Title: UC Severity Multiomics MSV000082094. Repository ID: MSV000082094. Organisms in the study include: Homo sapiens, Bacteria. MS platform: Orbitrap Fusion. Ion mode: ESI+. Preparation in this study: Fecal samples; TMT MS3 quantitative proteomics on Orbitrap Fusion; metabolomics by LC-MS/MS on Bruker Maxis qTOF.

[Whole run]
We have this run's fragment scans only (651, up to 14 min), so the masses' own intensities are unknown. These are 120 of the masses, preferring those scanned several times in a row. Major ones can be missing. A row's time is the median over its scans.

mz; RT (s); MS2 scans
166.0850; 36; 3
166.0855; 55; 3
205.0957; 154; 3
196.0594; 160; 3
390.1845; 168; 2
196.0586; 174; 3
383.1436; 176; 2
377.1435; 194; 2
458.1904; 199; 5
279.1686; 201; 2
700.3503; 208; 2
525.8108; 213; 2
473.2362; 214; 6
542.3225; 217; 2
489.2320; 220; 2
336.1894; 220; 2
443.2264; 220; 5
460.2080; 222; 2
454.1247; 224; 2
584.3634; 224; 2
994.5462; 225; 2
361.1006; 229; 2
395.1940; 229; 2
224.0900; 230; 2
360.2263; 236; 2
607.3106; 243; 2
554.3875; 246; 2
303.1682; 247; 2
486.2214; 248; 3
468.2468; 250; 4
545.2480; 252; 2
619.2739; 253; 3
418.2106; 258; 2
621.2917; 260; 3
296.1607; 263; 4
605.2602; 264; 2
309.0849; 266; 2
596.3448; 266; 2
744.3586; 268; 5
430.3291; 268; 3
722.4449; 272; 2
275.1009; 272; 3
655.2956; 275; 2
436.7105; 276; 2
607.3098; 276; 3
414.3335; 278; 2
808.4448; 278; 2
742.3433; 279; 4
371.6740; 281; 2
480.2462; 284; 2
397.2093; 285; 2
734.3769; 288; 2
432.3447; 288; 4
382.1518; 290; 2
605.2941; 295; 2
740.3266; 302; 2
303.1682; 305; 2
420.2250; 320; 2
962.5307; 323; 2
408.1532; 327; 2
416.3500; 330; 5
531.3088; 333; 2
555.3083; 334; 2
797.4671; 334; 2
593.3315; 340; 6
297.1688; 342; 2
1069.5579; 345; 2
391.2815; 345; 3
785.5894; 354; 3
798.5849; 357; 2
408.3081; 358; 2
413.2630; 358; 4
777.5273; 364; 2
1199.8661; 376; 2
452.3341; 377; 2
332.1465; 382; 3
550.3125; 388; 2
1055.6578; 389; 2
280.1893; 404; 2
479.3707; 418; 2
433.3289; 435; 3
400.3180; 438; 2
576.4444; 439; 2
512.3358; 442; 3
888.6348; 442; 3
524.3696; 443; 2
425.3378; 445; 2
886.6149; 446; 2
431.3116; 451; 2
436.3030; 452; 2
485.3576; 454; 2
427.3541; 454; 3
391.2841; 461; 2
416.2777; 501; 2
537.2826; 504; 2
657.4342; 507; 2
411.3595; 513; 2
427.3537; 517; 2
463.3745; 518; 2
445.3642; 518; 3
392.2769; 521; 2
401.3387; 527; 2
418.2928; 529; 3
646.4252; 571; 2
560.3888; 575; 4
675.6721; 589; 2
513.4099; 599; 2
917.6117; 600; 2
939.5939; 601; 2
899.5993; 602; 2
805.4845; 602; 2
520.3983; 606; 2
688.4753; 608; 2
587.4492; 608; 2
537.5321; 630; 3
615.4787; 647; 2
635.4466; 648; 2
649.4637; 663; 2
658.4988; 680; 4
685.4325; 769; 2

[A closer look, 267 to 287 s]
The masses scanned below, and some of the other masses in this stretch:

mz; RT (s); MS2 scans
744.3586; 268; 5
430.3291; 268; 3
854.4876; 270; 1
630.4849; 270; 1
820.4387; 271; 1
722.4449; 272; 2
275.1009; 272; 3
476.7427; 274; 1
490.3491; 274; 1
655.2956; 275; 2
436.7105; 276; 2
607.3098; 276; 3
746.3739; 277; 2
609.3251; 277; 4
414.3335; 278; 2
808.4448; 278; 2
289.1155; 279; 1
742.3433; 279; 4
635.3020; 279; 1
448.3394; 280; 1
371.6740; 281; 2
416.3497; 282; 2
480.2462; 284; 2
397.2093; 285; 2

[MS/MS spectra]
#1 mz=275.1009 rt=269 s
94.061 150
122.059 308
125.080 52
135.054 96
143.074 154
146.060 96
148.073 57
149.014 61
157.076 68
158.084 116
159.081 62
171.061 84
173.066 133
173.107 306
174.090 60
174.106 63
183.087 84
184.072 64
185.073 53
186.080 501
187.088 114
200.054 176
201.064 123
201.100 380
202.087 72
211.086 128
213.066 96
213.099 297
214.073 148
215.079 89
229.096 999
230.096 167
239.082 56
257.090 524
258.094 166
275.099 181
C14H15N2O4+; most likely C14H14N2O4 as [M+H]+. No structure assigned. Confidence 0.87.
Peak formulas, by exact mass:
- 122.059 C7H8NO+
- 135.054 C7H7N2O+
- 146.060 C9H8NO+
- 157.076 C10H9N2+
- 158.084 C10H10N2+•
- 173.107 C11H13N2+
- 174.090 C11H12NO+
- 201.064 C11H9N2O2+
- 201.100 C12H13N2O+
- 202.087 C12H12NO2+
- 211.086 C13H11N2O+
- 213.066 C12H9N2O2+
- 214.073 C12H10N2O2+•
- 215.079 C12H11N2O2+
- 229.096 C13H13N2O2+
- 239.082 C14H11N2O2+
- 257.090 C14H13N2O3+
- 275.099 C14H15N2O4+ precursor

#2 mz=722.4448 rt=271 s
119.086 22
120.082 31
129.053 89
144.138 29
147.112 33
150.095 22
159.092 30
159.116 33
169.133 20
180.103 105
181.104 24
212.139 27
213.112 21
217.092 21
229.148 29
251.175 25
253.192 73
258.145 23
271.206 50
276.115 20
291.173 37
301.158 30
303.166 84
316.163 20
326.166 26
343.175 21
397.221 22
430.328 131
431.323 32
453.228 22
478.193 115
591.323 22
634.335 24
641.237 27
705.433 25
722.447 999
By mass alone: 159.116 C12H15+, 119.086 C9H11+.

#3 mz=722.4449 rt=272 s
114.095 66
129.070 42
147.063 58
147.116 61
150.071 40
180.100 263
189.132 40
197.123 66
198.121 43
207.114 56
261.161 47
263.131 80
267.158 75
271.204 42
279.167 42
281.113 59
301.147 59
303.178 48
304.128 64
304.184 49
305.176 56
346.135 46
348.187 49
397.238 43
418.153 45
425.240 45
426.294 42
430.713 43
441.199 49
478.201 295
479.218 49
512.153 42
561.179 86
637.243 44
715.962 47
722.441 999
By mass alone: 147.116 C11H15+, 129.070 C10H9+.

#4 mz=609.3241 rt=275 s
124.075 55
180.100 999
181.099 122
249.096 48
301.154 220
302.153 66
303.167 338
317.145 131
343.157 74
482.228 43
C33H45N4O7+; most likely C33H44N4O7 as [M+H]+. No structure assigned. Confidence 0.78. Likely class: Tetrapyrroles and derivatives.
Peak formulas, by exact mass:
- 124.075 C7H10NO+
- 301.154 C17H21N2O3+
- 302.153 C21H20NO+
- 317.145 C12H21N4O6+
- 343.157 C14H23N4O6+

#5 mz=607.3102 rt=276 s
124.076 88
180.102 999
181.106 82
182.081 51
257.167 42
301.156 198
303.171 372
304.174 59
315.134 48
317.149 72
C33H43N4O7+; most likely C33H42N4O7 as [M+H]+. No structure assigned. Confidence 0.86. Likely class: Tetrapyrroles and derivatives.
Peak formulas, by exact mass:
- 124.076 C7H10NO+
- 180.102 C10H14NO2+
- 182.081 C9H12NO3+
- 301.156 C22H21O+
- 315.134 C17H19N2O4+
- 317.149 C17H21N2O4+

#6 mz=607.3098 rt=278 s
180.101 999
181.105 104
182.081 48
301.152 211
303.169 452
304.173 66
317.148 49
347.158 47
C33H43N4O7+; most likely C33H42N4O7 as [M+H]+. No structure assigned. Confidence 0.87. Likely class: Tetrapyrroles and derivatives.
Peak formulas, by exact mass:
- 180.101 C10H14NO2+
- 182.081 C9H12NO3+
- 303.169 C17H23N2O3+
- 317.148 C17H21N2O4+
- 347.158 C18H23N2O5+

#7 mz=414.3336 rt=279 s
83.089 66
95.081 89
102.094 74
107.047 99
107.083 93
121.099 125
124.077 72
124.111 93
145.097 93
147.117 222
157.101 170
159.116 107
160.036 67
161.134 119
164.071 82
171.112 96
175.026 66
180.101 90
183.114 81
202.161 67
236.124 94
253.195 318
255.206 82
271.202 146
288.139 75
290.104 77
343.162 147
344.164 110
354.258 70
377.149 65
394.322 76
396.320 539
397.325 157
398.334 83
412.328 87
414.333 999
Ion formula C27H44NO2+; adduct and structure open.

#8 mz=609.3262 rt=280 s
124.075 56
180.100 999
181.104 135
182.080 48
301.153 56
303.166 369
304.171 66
C33H45N4O7+; most likely C33H44N4O7 as [M+H]+. No structure assigned. Confidence 0.87. Likely class: Tetrapyrroles and derivatives.
Peak formulas, by exact mass:
- 124.075 C7H10NO+
- 180.100 C10H14NO2+
- 182.080 C9H12NO3+
- 301.153 C17H21N2O3+

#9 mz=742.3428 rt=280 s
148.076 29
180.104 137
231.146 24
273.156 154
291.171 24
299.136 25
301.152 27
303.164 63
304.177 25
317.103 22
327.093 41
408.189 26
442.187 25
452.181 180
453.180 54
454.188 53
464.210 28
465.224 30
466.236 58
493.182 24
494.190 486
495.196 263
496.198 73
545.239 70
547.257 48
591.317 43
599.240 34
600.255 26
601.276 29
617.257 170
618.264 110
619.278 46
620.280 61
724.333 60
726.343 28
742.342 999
Neutral losses: H2O to 724.333. Ranked ion formulas (unconfirmed): C45H48N3O7+ 0.38.

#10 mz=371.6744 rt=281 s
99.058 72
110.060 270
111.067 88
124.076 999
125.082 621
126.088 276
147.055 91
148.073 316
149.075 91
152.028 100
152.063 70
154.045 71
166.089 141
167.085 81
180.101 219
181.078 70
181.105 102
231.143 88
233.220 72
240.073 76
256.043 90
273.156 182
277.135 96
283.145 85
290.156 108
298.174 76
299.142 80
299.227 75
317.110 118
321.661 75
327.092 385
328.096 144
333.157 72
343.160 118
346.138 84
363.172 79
By mass alone: 124.076 C7H10NO+.

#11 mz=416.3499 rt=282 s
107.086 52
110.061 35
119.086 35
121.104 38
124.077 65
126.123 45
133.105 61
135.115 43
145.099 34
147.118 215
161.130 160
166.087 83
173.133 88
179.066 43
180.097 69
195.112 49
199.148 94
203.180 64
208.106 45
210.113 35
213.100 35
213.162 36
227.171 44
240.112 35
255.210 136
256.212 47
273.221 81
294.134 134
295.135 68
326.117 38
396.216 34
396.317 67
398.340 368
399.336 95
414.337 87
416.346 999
Neutral losses: H2O to 398.340. By mass alone: 119.086 C9H11+, 107.086 C8H11+.

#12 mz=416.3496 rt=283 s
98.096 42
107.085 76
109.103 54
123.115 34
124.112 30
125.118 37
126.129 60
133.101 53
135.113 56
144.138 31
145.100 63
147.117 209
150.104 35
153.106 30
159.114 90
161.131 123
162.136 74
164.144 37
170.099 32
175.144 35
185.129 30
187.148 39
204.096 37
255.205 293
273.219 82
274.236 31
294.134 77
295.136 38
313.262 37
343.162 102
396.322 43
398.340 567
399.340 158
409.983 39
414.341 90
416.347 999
Neutral losses: H2O to 398.340. By mass alone: 164.144 C11H18N+, 147.117 C11H15+, 133.101 C10H13+, 124.112 C8H14N+, 107.085 C8H11+, 98.096 C6H12N+.

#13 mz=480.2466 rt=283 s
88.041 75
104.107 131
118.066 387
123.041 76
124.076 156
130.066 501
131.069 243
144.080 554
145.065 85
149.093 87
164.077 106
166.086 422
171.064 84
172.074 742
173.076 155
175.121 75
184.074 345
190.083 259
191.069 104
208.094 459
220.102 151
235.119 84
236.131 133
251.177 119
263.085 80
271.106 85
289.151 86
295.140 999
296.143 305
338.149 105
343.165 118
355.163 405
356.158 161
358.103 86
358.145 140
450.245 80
By mass alone: 144.080 C10H10N+, 130.066 C9H8N+, 124.076 C7H10NO+, 104.107 C5H14NO+. Possible markers: 130.066 (indole methylene).

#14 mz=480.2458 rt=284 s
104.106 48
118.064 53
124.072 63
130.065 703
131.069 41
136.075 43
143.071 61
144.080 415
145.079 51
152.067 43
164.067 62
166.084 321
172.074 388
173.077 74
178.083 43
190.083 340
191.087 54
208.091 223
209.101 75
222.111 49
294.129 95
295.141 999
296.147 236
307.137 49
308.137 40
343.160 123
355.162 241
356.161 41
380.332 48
By mass alone: 144.080 C10H10N+, 130.065 C9H8N+, 118.064 C8H8N+. Possible markers: 130.065 (indole methylene).

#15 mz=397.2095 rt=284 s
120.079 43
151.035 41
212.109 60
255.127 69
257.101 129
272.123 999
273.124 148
Best ion formula, uncertain: C23H29N2O4+. A better scan would help confirm this. Some main peaks are unassigned, so the spectrum may be mixed.

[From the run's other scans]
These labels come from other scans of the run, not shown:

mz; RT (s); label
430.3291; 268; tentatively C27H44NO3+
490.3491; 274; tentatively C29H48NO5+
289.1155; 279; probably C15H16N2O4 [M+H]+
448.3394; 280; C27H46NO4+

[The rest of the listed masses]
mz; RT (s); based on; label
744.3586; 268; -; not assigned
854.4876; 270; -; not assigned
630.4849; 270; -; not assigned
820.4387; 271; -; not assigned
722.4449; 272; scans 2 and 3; not assigned
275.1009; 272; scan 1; probably C14H14N2O4 [M+H]+
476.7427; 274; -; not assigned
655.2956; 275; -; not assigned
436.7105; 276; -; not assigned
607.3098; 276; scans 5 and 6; probably C33H42N4O7 [M+H]+
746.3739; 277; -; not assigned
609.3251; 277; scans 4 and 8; probably C33H44N4O7 [M+H]+
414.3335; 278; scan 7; probably C27H44NO2+
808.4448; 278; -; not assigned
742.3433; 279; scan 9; not assigned
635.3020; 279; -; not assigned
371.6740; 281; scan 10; not assigned
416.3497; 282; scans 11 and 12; not assigned
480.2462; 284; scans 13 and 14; not assigned
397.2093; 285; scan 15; tentatively C23H29N2O4+ (the spectrum may be mixed)